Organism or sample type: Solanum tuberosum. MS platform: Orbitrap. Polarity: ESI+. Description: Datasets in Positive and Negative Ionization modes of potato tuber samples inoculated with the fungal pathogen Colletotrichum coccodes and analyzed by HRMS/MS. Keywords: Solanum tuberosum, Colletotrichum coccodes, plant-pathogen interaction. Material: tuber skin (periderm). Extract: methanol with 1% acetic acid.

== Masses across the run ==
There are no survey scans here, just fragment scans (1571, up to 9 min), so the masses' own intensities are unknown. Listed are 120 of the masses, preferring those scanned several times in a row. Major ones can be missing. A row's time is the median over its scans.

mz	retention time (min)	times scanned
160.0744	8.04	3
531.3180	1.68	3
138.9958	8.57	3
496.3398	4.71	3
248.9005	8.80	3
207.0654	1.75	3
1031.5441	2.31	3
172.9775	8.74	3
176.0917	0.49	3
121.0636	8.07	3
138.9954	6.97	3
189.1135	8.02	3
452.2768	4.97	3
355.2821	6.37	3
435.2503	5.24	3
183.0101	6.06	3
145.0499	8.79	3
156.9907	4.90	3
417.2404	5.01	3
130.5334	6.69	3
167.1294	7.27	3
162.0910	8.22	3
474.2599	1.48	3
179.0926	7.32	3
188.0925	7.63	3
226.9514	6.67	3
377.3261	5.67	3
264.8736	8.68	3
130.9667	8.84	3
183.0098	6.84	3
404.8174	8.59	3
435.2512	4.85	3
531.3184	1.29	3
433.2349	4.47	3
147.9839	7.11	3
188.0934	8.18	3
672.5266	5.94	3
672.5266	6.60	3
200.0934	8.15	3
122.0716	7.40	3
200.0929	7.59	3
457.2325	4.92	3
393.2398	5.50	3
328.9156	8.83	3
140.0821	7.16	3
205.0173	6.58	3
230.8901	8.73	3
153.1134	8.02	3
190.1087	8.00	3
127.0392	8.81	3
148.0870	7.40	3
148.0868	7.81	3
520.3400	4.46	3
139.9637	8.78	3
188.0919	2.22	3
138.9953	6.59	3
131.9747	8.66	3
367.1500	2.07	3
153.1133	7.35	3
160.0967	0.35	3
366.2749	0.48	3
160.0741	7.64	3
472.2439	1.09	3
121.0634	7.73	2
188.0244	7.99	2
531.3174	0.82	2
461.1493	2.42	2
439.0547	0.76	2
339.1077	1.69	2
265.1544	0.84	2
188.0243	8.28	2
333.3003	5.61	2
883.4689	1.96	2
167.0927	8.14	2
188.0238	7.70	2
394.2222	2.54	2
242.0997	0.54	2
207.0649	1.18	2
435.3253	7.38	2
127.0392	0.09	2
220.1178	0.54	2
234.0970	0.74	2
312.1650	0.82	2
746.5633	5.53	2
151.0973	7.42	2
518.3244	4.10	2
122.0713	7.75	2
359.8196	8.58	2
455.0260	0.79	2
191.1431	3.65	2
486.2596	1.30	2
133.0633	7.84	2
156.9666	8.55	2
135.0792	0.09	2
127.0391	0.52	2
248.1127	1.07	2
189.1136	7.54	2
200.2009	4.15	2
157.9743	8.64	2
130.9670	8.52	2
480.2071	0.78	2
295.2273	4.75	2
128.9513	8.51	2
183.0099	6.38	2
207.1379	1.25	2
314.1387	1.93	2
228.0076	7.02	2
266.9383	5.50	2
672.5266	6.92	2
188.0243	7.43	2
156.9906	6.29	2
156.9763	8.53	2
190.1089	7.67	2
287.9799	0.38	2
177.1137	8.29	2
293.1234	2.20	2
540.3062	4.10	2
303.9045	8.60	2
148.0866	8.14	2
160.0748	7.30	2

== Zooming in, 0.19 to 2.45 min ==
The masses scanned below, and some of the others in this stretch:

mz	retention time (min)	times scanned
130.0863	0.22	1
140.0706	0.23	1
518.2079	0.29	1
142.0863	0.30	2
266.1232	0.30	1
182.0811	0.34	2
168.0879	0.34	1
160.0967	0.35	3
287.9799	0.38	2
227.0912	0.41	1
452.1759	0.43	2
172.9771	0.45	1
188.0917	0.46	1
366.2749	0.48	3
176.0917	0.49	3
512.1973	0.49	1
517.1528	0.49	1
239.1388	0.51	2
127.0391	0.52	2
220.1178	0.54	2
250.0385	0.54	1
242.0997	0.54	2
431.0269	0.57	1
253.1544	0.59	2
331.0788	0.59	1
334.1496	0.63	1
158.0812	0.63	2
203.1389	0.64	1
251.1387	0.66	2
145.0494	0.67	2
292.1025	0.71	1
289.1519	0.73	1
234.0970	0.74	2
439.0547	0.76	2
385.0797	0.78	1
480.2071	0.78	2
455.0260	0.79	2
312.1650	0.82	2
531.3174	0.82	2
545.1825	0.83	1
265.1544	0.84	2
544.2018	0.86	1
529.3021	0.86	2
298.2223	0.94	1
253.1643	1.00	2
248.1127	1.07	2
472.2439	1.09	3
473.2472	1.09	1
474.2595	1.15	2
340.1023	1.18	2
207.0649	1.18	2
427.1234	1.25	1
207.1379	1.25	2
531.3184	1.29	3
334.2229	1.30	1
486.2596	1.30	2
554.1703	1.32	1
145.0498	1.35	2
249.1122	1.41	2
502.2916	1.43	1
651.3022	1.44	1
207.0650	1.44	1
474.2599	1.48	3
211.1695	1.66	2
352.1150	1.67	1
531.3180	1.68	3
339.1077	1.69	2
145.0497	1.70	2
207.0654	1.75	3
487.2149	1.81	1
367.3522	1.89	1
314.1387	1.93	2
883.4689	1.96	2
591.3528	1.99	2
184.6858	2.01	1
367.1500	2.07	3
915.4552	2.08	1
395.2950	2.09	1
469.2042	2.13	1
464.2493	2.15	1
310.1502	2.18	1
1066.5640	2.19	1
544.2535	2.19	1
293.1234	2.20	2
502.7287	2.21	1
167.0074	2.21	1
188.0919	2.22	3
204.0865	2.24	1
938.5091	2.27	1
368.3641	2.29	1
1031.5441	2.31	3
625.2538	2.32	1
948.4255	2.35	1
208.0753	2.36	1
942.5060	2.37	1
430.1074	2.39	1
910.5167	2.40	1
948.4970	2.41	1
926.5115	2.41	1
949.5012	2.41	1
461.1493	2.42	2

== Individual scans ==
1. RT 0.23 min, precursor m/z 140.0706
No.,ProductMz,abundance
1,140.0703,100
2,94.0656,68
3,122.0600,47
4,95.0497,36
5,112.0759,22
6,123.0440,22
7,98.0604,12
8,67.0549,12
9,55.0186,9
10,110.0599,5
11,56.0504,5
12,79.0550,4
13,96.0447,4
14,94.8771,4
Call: Level 3: related to the [M+H-H2O]+ ion of 5-aminolevulinic acid, NCC(=O)CCC(=O)O, with +C2H2 (+26.0157 Da). 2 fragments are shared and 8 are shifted. Ion formula C7H10NO2+. The formula is firmer than the structure.
Assigned peaks: 140.0703 C7H10NO2+ precursor; 123.0440 C7H7O2+ (NH3 lost); 122.0600 C7H8NO+ (H2O lost); 112.0759 C6H10NO+ (CO lost); 110.0599 C6H8NO+ (CH2O lost); 98.0604 C5H8NO+ (C2H2O lost); 96.0447 C5H6NO+ (C2H4O lost); 95.0497 C6H7O+ (CH3NO lost); 94.0656 C6H8N+ (CH2O2 lost); 79.0550 C6H7+ (CH3NO2 lost); 56.0504 C3H6N+ (C4H4O2 lost); 55.0186 C3H3O+ (C4H7NO lost)

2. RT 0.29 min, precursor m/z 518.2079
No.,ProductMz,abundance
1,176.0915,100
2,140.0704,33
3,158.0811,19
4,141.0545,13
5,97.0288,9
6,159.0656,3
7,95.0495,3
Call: Ion formula C19H36NO15+; adduct and structure open. Likely class: Organooxygen compounds.
Assigned peaks: 176.0915 C7H14NO4+; 158.0811 C7H12NO3+; 141.0545 C7H9O3+; 140.0704 C7H10NO2+; 97.0288 C5H5O2+

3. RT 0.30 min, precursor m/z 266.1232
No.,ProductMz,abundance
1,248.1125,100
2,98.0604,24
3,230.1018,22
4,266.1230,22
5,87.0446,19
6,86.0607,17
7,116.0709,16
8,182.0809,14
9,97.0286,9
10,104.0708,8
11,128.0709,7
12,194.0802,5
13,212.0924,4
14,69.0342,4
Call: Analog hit: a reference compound | O=CC(NCC(O)C(O)CO)C(O)C(O)C(O)CO | [M+H]+ | delta -18.0106 | -H2O. (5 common, 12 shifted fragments) Ion formula C10H20NO7+. The scaffold is a hypothesis.
Assigned peaks: 266.1230 C10H20NO7+ precursor; 248.1125 C10H18NO6+ (H2O lost); 230.1018 C10H16NO5+ (2 H2O lost); 212.0924 C10H14NO4+ (3 H2O lost); 182.0809 C9H12NO3+; 128.0709 C6H10NO2+; 116.0709 C5H10NO2+; 104.0708 C4H10NO2+; 98.0604 C5H8NO+; 97.0286 C5H5O2+; 87.0446 C4H7O2+; 86.0607 C4H8NO+; 69.0342 C4H5O+

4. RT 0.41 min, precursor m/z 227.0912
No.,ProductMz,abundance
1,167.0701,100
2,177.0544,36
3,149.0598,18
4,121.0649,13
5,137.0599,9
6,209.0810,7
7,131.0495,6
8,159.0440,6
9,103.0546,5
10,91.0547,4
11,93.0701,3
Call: Ion formula C11H15O5+; adduct and structure open.
Assigned peaks: 209.0810 C11H13O4+ (H2O lost); 177.0544 C10H9O3+; 167.0701 C9H11O3+ (C2H4O2 lost); 159.0440 C10H7O2+; 149.0598 C9H9O2+ (C2H6O3 lost); 137.0599 C8H9O2+ (C3H6O3 lost); 131.0495 C9H7O+; 121.0649 C8H9O+; 103.0546 C8H7+

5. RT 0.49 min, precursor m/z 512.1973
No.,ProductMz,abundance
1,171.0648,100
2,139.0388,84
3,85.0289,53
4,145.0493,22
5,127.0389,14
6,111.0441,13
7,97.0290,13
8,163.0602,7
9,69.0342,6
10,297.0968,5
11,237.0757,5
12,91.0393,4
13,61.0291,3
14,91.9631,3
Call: Likely formula C20H30O14 ([M+NH4]+, ion C20H34NO14+). Likely class: Organooxygen compounds.
Assigned peaks: 237.0757 C12H13O5+; 171.0648 C8H11O4+; 163.0602 C6H11O5+; 145.0493 C6H9O4+; 139.0388 C7H7O3+; 127.0389 C6H7O3+; 111.0441 C6H7O2+; 97.0290 C5H5O2+; 91.0393 C3H7O3+; 85.0289 C4H5O2+; 69.0342 C4H5O+

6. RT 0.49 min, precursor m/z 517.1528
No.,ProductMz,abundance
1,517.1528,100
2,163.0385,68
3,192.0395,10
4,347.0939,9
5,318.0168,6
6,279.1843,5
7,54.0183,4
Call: Elutes with scan 5, and together they fit one molecule, C20H30O14, as [M+NH4]+ there and [M+Na]+ here. So this ion is probably C20H30NaO14+.
Assigned peaks: 517.1528 C20H30NaO14+ precursor; 347.0939 C12H20NaO10+; 192.0395 C8H9NaO4+•; 163.0385 C9H7O3+

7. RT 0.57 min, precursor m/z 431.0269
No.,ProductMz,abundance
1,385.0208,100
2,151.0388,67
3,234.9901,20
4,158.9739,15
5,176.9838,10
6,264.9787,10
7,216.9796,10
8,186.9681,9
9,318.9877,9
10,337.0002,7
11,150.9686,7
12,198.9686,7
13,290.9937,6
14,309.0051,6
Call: Precursor loses CH2O2 to 385.0208. No confident formula. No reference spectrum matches.

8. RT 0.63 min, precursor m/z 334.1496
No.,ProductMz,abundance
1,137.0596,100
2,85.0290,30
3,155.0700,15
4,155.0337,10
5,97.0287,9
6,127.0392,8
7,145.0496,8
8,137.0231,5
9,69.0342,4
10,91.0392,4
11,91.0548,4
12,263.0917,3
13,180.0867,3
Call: C14H20O8, [M+NH4]+: 2-Hydroxy-4-(2-hydroxyethyl)phenyl-beta-D-glucopyranoside or an isomer (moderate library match). OCCc1ccc(OC2OC(CO)C(O)C(O)C2O)c(O)c1. Class: Organic oxygen compounds / Organooxygen compounds.
Assigned peaks: 263.0917 C14H15O5+; 180.0867 C6H14NO5+; 155.0700 C8H11O3+; 145.0496 C6H9O4+; 137.0596 C8H9O2+; 127.0392 C6H7O3+; 97.0287 C5H5O2+; 91.0548 C7H7+; 85.0290 C4H5O2+; 69.0342 C4H5O+

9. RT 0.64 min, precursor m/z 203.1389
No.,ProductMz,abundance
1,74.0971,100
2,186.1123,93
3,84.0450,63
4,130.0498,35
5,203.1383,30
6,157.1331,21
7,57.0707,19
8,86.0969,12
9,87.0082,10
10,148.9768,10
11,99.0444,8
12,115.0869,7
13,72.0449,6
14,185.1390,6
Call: Likely formula C9H18N2O3 ([M+H]+, ion C9H19N2O3+). Likely class: Carboxylic acids and derivatives.
Possible structures for C9H18N2O3 [M+H]+ (probability): 0.05 2-amino-5-(butylamino)-5-oxopentanoic acid, CCCCNC(=O)CCC(N)C(=O)O; 0.05 2-amino-5-(2-methylpropylamino)-5-oxopentanoic acid, CC(C)CNC(=O)CCC(N)C(=O)O (in silico); 0.90 something else
Assigned peaks: 203.1383 C9H19N2O3+ precursor; 186.1123 C9H16NO3+ (NH3 lost); 157.1331 C8H17N2O+ (CH2O2 lost); 130.0498 C5H8NO3+ (C4H11N lost); 115.0869 C5H11N2O+ (C4H8O2 lost); 99.0444 C5H7O2+; 87.0082 C3H3O3+; 86.0969 C5H12N+; 84.0450 C4H6NO+; 74.0971 C4H12N+; 72.0449 C3H6NO+; 57.0707 C4H9+

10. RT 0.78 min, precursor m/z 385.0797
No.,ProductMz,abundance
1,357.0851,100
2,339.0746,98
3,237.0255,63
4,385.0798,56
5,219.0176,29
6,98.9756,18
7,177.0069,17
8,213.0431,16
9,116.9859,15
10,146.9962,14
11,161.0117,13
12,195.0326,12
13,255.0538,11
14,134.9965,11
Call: Precursor loses CO to 357.0851, CH2O2 to 339.0746. No confident formula. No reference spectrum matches.

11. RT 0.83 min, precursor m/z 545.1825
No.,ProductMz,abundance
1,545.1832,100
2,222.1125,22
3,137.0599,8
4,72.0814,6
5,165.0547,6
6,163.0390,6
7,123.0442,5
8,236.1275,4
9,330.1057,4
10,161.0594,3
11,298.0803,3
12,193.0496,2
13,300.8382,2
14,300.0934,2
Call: Ion formula C22H34NaO14+; adduct and structure open. This ion alone may not settle the call.

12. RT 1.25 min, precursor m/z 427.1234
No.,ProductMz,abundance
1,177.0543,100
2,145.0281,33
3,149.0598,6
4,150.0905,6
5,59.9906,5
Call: Ion formula probably C19H23O11+.
Assigned peaks: 177.0543 C10H9O3+; 149.0598 C9H9O2+; 145.0281 C9H5O2+

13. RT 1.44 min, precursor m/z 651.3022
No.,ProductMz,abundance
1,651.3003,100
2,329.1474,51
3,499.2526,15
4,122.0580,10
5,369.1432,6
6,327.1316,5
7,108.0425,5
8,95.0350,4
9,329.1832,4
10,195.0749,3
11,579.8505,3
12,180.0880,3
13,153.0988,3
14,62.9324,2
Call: Ion formula probably C34H43N4O9+. This ion alone may not settle the call.
Assigned peaks: 651.3003 C34H43N4O9+ precursor; 329.1832 C14H25N4O5+; 327.1316 C13H19N4O6+

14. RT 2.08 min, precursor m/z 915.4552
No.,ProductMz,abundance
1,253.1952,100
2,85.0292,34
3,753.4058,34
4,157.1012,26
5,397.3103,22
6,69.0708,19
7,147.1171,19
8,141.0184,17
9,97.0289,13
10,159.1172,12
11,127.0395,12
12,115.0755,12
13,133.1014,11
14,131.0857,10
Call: Ion formula probably C45H71O19+.
Assigned peaks: 753.4058 C39H61O14+; 397.3103 C27H41O2+; 253.1952 C19H25+; 159.1172 C12H15+; 157.1012 C12H13+; 147.1171 C11H15+; 141.0184 C6H5O4+; 133.1014 C10H13+; 131.0857 C10H11+; 127.0395 C6H7O3+; 115.0755 C6H11O2+; 97.0289 C5H5O2+; 85.0292 C4H5O2+; 69.0708 C5H9+

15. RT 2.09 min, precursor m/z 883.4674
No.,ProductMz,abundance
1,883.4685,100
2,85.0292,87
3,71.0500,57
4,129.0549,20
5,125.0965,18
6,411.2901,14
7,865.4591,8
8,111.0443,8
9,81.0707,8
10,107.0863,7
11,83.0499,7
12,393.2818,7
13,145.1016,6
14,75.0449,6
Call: Ion formula probably C45H71O17+. This ion alone may not settle the call.
Assigned peaks: 883.4685 C45H71O17+ precursor; 865.4591 C45H69O16+ (H2O lost); 411.2901 C27H39O3+; 145.1016 C11H13+; 129.0549 C6H9O3+; 125.0965 C8H13O+; 111.0443 C6H7O2+; 107.0863 C8H11+; 85.0292 C4H5O2+; 83.0499 C5H7O+; 81.0707 C6H9+; 75.0449 C3H7O2+; 71.0500 C4H7O+

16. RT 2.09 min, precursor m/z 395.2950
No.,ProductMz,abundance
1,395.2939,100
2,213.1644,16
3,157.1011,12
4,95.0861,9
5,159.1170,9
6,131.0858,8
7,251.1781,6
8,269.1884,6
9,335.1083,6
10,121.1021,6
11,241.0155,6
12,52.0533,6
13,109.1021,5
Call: Ion formula probably C27H39O2+.
Possible structures (probability): 0.28 C=C(C)CCC1=C(C)C2C(CC3C4CC=C5CC(=O)CCC5(C)C4CCC32C)O1 as [M+H]+; 0.12 Calcipotriol, C=C1C(=CC=C2CCCC3(C)C2CCC3C(C)C=CC(O)C2CC2)CC(O)CC1O as [M+H-H2O]+; 0.06 Ruscogenin, CC1CCC2(OC1)OC1CC3C4CC=C5CC(O)CC(O)C5(C)C4CCC3(C)C1C2C as [M+H-2H2O]+; 0.03 CC1CCC2(OC1)OC1CC3C4CC=C5C=C(O)CCC5(C)C4CCC3(C)C1C2C as [M+H-H2O]+; 0.51 something else
Assigned peaks: 395.2939 C27H39O2+ precursor; 213.1644 C16H21+; 159.1170 C12H15+; 157.1011 C12H13+; 131.0858 C10H11+; 121.1021 C9H13+; 109.1021 C8H13+; 95.0861 C7H11+

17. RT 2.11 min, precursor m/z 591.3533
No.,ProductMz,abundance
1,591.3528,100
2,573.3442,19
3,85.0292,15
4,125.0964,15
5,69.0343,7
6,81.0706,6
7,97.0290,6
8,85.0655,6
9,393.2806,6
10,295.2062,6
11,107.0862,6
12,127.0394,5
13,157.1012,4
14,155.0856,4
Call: Likely formula C33H50O9 ([M+H]+, ion C33H51O9+). Likely class: Steroids and steroid derivatives.
Assigned peaks: 591.3528 C33H51O9+ precursor; 573.3442 C33H49O8+ (H2O lost); 393.2806 C27H37O2+; 295.2062 C21H27O+; 157.1012 C12H13+; 155.0856 C12H11+; 127.0394 C6H7O3+; 125.0964 C8H13O+; 107.0862 C8H11+; 97.0290 C5H5O2+; 85.0655 C5H9O+; 85.0292 C4H5O2+; 81.0706 C6H9+; 69.0343 C4H5O+

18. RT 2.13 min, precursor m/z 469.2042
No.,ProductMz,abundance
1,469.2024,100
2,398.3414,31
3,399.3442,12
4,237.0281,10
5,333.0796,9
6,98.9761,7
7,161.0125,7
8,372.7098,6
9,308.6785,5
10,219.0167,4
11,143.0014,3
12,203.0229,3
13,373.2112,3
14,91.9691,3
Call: Ion formula C21H34NaO10+; adduct and structure open. This ion alone may not settle the call.

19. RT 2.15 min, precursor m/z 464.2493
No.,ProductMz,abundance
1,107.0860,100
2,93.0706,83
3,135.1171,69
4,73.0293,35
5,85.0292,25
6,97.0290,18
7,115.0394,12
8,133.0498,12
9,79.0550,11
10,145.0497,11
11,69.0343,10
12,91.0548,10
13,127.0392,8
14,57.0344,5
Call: [M+NH4]+ of C21H34O10: CC1(C)C2CC=C(COC3OC(COC4OCC(O)(CO)C4O)C(O)C(O)C3O)C1C2, or an isomer much like it. Likely class: Prenol lipids.
Possible structures for C21H34O10 [M+NH4]+ (probability): 0.09 CC1(C)C2CC=C(COC3OC(COC4OC(CO)C(O)C4O)C(O)C(O)C3O)C1C2; 0.09 CC1(C)C2CC=C(COC3OC(COC4OCC(O)(CO)C4O)C(O)C(O)C3O)C1C2; 0.08 CC1(C)C2C=C(COC3OC(COC4OCC(O)(CO)C4O)C(O)C(O)C3O)CC1C2; 0.05 CC1(C)C2CC=C(COC3OC(COC4OCC(O)C(O)C4O)C(O)C(O)C3O)C1C2; 0.69 something else
Assigned peaks: 145.0497 C6H9O4+; 135.1171 C10H15+; 133.0498 C5H9O4+; 127.0392 C6H7O3+; 115.0394 C5H7O3+; 107.0860 C8H11+; 97.0290 C5H5O2+; 93.0706 C7H9+; 91.0548 C7H7+; 85.0292 C4H5O2+; 79.0550 C6H7+; 73.0293 C3H5O2+; 69.0343 C4H5O+; 57.0344 C3H5O+

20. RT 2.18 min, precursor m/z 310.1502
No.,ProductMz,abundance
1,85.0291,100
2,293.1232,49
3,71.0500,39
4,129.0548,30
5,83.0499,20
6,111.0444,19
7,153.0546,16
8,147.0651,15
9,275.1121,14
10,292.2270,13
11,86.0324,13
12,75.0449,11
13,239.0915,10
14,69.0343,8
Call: Ion formula probably C12H24NO8+. This ion alone may not settle the call.
Assigned peaks: 293.1232 C12H21O8+ (NH3 lost); 275.1121 C12H19O7+ (H2O + NH3 lost); 239.0915 C12H15O5+; 153.0546 C8H9O3+; 147.0651 C6H11O4+; 129.0548 C6H9O3+; 111.0444 C6H7O2+; 85.0291 C4H5O2+; 83.0499 C5H7O+; 75.0449 C3H7O2+; 71.0500 C4H7O+; 69.0343 C4H5O+

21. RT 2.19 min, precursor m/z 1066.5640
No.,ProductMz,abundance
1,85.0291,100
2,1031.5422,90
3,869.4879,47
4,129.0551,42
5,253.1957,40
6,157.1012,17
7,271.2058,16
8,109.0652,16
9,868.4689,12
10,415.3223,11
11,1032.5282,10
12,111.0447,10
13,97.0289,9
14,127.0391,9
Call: Ion formula probably C51H86NO22+. The selected precursor is its M+2 isotope peak.

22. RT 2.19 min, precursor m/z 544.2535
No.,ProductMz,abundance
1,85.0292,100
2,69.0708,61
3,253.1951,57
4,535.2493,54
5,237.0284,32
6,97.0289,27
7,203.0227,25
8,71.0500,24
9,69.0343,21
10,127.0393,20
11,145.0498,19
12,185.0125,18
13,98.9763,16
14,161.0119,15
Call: Ranked ion formulas (unconfirmed): C29H38NO9+, score 0.54. Under C29H38NO9+: fragment formulas: 253.1951 C19H25+, 145.0498 C6H9O4+, 127.0393 C6H7O3+, 97.0289 C5H5O2+, 85.0292 C4H5O2+, 71.0500 C4H7O+, 69.0708 C5H9+, 69.0343 C4H5O+. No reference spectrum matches.

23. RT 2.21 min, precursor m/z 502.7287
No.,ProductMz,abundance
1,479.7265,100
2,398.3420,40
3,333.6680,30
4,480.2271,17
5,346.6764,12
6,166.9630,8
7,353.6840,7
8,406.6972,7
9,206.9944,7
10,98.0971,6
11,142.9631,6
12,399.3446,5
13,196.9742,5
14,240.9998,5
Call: Likely inorganic or metal-containing ion.

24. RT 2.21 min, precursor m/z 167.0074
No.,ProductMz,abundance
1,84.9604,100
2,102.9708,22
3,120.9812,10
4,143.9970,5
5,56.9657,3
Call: Likely inorganic or metal-containing ion.

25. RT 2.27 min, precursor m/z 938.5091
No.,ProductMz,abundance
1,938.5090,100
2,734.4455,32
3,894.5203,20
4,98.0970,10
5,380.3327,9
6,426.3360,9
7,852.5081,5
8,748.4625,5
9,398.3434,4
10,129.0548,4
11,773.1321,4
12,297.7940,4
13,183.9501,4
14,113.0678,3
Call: Precursor loses CO2 to 894.5203, C3H2O3 to 852.5081. Fragments with one fitting formula: 98.0970 C6H12N+. No confident formula. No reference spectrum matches.

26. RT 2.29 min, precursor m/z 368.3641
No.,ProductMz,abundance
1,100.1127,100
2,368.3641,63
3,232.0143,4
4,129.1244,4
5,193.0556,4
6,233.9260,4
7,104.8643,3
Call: Ion formula probably C22H46N3O+. A better scan would help confirm this.
Possible structures for C22H45N3O [M+H]+ (probability): 0.13 C=CCCCCCCCC(=O)N(CCCCN(C)C)CCCCN(C)C (in silico); 0.87 something else
Assigned peaks: 368.3641 C22H46N3O+ precursor; 100.1127 C6H14N+

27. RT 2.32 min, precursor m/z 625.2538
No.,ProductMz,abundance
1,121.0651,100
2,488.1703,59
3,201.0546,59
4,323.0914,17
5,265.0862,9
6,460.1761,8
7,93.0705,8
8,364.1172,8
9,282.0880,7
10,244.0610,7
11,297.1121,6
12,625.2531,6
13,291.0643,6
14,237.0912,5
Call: Tentatively Cannabisin D, COc1cc(C2c3cc(O)c(OC)cc3C=C(C(=O)NCCc3ccc(O)cc3)C2C(=O)NCCc2ccc(O)cc2)ccc1O or a related isomer (C36H36N2O8, [M+H]+).
Possible structures for C36H36N2O8 [M+H]+ (probability): 0.32 Cannabisin D, COc1cc(C2c3cc(O)c(OC)cc3C=C(C(=O)NCCc3ccc(O)cc3)C2C(=O)NCCc2ccc(O)cc2)ccc1O; 0.08 COc1cc(C2c3cc(O)c(OC)cc3C(=CC(=O)NCCc3ccc(O)cc3)C2C(=O)NCCc2ccc(O)cc2)ccc1O; 0.06 Grossamide or its isomer, COc1cc(C2Oc3c(OC)cc(C=CC(=O)NCCc4ccc(O)cc4)cc3C2C(=O)NCCc2ccc(O)cc2)ccc1O; 0.03 Heliotropamide, COc1cc(C=C2C(=O)N(CCc3ccc(O)cc3)C(c3ccc(O)c(OC)c3)C2C(=O)NCCc2ccc(O)cc2)ccc1O; 0.03 COc1cc(C=C(C(=O)NCCc2ccc(O)cc2)C(=Cc2ccc(O)c(OC)c2)C(=O)NCCc2ccc(O)cc2)ccc1O; 0.48 something else
Assigned peaks: 625.2531 C36H37N2O8+ precursor; 488.1703 C28H26NO7+; 460.1761 C27H26NO6+; 364.1172 C21H18NO5+; 323.0914 C19H15O5+; 297.1121 C18H17O4+; 291.0643 C18H11O4+; 265.0862 C17H13O3+; 244.0610 C13H10NO4+; 237.0912 C16H13O2+; 201.0546 C12H9O3+; 121.0651 C8H9O+; 93.0705 C7H9+

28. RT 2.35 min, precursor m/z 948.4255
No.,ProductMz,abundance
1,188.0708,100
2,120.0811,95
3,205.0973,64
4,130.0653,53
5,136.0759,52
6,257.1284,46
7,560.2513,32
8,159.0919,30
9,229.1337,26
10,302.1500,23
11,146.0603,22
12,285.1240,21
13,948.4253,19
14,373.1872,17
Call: Likely formula C49H57N9O11 ([M+H]+, ion C49H58N9O11+). Likely class: Carboxylic acids and derivatives.
Assigned peaks: 948.4253 C49H58N9O11+ precursor; 302.1500 C16H20N3O3+; 285.1240 C16H17N2O3+; 257.1284 C15H17N2O2+; 229.1337 C14H17N2O+; 205.0973 C11H13N2O2+; 188.0708 C11H10NO2+; 159.0919 C10H11N2+; 146.0603 C9H8NO+; 136.0759 C8H10NO+; 130.0653 C9H8N+; 120.0811 C8H10N+

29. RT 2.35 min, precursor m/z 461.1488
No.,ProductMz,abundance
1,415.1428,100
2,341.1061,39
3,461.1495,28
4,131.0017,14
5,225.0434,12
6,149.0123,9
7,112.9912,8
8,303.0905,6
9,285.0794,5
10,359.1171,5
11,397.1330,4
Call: Precursor loses CH2O2 to 415.1428. Ranked ion formulas (unconfirmed): C21H25N4O6S+, score 0.44. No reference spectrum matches.

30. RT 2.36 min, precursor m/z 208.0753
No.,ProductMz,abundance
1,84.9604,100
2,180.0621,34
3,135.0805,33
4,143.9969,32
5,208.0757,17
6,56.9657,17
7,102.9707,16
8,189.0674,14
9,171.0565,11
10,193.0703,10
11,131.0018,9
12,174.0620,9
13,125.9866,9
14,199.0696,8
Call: Likely calcium adduct ion: CaC8H17O2Na+.

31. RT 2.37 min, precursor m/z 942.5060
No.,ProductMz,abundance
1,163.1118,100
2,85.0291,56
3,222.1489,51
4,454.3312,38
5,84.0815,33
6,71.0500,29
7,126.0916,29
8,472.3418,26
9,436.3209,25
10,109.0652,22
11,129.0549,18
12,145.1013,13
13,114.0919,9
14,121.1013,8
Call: Fragments with one fitting formula: 145.1013 C11H13+, 129.0549 C6H9O3+, 126.0916 C7H12NO+, 121.1013 C9H13+, 114.0919 C6H12NO+, 109.0652 C7H9O+, 85.0291 C4H5O2+, 84.0815 C5H10N+, 71.0500 C4H7O+. No confident formula. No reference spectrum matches.

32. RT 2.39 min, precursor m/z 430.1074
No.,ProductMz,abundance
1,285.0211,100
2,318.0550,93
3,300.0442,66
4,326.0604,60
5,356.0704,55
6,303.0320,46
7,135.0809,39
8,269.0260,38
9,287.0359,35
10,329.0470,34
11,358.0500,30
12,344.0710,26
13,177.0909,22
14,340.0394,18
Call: Fragments with one fitting formula: 135.0809 C9H11O+. Ranked ion formulas (unconfirmed): C20H20N3O6S+, score 0.39; C22H22Cl2N3O2+, score 0.14. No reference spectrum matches.

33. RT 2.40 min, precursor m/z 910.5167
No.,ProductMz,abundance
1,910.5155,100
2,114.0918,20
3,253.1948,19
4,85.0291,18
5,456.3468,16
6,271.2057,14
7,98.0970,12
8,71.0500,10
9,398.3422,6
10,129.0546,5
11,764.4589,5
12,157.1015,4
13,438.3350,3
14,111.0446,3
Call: Likely formula C47H75NO16 ([M+H]+, ion C47H76NO16+). Likely class: Steroids and steroid derivatives.
Possible structures for C47H75NO16 [M+H]+ (probability): 0.25 CC(=O)OC1CC(C)CN2C3CC4C5CC=C6CC(OC7OC(CO)C(OC8OC(C)C(O)C(O)C8O)C(O)C7OC7OC(C)C(O)C(O)C7O)CCC6(C)C5CCC4(C)C3C(C)C12; 0.11 CC(=O)N1CC(C)CCC12OC1CC3C4CC=C5CC(OC6OC(CO)C(OC7OC(C)C(O)C(O)C7O)C(O)C6OC6OC(C)C(O)C(O)C6O)CCC5(C)C4CCC3(C)C1C2C (in silico); 0.64 something else
Assigned peaks: 910.5155 C47H76NO16+ precursor; 764.4589 C41H66NO12+; 456.3468 C29H46NO3+; 438.3350 C26H46O5+•; 398.3422 C27H44NO+; 271.2057 C19H27O+; 253.1948 C19H25+; 157.1015 C12H13+; 129.0546 C6H9O3+; 114.0918 C6H12NO+; 111.0446 C6H7O2+; 98.0970 C6H12N+; 85.0291 C4H5O2+; 71.0500 C4H7O+

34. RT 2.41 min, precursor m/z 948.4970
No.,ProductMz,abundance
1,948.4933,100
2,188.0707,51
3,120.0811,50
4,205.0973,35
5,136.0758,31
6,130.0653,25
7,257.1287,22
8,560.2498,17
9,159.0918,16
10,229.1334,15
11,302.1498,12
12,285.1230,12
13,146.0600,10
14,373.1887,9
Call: Likely formula C47H75NO17 ([M+Na]+, ion C47H75NNaO17+). This ion alone may not settle the call.
Assigned peaks: 948.4933 C47H75NNaO17+ precursor; 302.1498 C16H23NaO4+•; 188.0707 C11H10NO2+; 146.0600 C9H8NO+; 136.0758 C8H10NO+; 130.0653 C9H8N+; 120.0811 C8H10N+

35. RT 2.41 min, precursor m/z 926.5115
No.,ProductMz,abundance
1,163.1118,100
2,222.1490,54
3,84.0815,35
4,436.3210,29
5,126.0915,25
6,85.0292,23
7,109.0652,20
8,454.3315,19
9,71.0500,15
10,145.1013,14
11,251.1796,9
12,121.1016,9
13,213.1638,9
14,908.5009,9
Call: Elutes with scan 34, and the two masses fit one molecule, C47H75NO17, as [M+Na]+ there and [M+H]+ here. So this ion is probably C47H76NO17+.
Assigned peaks: 908.5009 C47H74NO16+ (H2O lost); 454.3315 C29H44NO3+; 436.3210 C29H42NO2+; 251.1796 C19H23+; 222.1490 C13H20NO2+; 213.1638 C16H21+; 163.1118 C11H15O+; 145.1013 C11H13+; 126.0915 C7H12NO+; 121.1016 C9H13+; 109.0652 C7H9O+; 85.0292 C4H5O2+; 84.0815 C5H10N+; 71.0500 C4H7O+

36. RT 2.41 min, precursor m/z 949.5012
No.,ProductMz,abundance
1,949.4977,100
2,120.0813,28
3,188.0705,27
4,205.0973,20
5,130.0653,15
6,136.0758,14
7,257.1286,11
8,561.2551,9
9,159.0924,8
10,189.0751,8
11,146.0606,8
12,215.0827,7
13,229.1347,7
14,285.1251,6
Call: Fragments with one fitting formula: 159.0924 C10H11N2+, 130.0653 C9H8N+, 120.0813 C8H10N+. No confident formula. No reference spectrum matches.

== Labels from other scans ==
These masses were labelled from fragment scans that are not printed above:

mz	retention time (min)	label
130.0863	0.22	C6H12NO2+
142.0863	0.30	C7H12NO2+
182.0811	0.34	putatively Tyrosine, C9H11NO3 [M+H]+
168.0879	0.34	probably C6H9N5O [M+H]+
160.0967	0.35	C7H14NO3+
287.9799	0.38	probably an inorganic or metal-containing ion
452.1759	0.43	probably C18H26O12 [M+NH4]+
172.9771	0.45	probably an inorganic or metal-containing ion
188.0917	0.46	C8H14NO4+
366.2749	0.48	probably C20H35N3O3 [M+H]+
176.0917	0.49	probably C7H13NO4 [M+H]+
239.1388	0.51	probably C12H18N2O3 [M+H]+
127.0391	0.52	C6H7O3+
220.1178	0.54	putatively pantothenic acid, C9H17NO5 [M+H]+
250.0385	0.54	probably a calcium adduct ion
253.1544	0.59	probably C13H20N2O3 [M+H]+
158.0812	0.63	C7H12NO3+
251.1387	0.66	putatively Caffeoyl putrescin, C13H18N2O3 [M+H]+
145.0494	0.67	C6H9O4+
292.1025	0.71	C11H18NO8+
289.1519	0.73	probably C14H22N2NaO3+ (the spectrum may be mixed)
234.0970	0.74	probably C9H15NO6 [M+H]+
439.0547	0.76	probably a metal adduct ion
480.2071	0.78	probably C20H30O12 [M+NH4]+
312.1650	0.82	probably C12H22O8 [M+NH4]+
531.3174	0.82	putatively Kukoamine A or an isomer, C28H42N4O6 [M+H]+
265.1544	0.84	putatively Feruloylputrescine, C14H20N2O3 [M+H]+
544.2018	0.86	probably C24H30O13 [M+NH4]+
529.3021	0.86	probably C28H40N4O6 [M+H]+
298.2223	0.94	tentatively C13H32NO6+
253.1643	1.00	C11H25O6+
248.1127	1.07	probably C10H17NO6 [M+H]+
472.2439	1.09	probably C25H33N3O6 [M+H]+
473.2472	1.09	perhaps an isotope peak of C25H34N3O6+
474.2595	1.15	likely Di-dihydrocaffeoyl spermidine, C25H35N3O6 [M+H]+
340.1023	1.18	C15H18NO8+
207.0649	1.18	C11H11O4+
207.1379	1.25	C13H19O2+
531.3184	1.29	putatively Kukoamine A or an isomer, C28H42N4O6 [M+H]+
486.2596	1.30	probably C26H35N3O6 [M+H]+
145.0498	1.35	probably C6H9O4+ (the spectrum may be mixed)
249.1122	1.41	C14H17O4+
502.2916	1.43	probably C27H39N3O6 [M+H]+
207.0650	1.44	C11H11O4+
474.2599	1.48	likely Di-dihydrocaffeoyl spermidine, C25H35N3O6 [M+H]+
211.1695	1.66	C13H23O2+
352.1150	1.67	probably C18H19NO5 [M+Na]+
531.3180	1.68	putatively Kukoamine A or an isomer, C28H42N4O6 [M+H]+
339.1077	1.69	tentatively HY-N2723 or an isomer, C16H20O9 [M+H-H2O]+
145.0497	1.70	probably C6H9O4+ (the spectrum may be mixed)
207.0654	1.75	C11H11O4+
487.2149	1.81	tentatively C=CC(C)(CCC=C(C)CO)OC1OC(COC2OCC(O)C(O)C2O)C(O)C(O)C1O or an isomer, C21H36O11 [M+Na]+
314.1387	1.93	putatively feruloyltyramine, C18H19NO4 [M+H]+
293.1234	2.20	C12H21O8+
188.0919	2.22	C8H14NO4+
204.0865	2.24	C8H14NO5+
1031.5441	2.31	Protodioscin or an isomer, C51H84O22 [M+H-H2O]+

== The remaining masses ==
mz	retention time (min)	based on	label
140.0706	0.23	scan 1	C7H10NO2+
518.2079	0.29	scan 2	C19H36NO15+
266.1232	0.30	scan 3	C10H20NO7+
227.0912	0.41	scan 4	C11H15O5+
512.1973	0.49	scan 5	probably C20H30O14 [M+NH4]+
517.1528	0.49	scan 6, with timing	probably [M+Na]+ of the molecule that gives 512.1973 (C20H30O14)
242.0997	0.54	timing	probably [M+Na]+ of the molecule that gives 220.1178 (putatively pantothenic acid)
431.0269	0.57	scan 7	not assigned
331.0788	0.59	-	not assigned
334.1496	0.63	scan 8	tentatively 2-Hydroxy-4-(2-hydroxyethyl)phenyl-beta-D-glucopyranoside or an isomer, C14H20O8 [M+NH4]+
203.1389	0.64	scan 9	probably C9H18N2O3 [M+H]+
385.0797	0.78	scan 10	not assigned
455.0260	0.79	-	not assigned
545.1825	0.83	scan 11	probably C22H34NaO14+
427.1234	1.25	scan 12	tentatively C19H23O11+
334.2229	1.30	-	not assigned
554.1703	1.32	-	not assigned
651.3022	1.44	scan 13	tentatively C34H43N4O9+
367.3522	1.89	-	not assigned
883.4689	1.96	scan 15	tentatively C45H71O17+
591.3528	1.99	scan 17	probably C33H50O9 [M+H]+
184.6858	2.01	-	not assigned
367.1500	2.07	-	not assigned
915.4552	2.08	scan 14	tentatively C45H71O19+
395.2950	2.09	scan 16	tentatively C27H39O2+
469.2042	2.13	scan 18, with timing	probably [M+Na]+ of the molecule that gives 464.2493 (C21H34O10)
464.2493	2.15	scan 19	CC1(C)C2CC=C(COC3OC(COC4OCC(O)(CO)C4O)C(O)C(O)C3O)C1C2 or an isomer, C21H34O10 [M+NH4]+
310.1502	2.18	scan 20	tentatively C12H24NO8+
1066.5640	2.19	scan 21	perhaps an isotope peak of C51H86NO22+
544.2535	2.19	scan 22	not assigned
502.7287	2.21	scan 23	probably an inorganic or metal-containing ion
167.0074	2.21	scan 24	probably an inorganic or metal-containing ion
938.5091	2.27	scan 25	not assigned
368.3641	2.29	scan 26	tentatively C22H46N3O+
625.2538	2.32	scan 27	tentatively Cannabisin D or an isomer, C36H36N2O8 [M+H]+
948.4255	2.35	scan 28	probably C49H57N9O11 [M+H]+
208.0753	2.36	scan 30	probably a calcium adduct ion
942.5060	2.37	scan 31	not assigned
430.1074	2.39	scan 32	not assigned
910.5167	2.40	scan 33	probably C47H75NO16 [M+H]+
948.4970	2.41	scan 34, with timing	probably [M+Na]+ of the molecule that gives 926.5115 (C47H75NO17)
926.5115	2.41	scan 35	probably C47H75NO17 [M+H]+
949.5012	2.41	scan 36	not assigned
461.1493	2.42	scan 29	not assigned

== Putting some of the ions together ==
- At 0.49 min, 2 masses probably come from one molecule, C20H30O14: 512.1973 [M+NH4]+ and 517.1528 [M+Na]+.
- At 0.54 min, 2 masses probably come from one molecule, putatively pantothenic acid (C9H17NO5): 220.1178 [M+H]+ and 242.0997 [M+Na]+.
- At 2.15 min, 2 masses probably come from one molecule, CC1(C)C2CC=C(COC3OC(COC4OCC(O)(CO)C4O)C(O)C(O)C3O)C1C2 or an isomer (C21H34O10): 464.2493 [M+NH4]+ and 469.2042 [M+Na]+.
- At 2.41 min, 2 masses probably come from one molecule, C47H75NO17: 926.5115 [M+H]+ and 948.4970 [M+Na]+.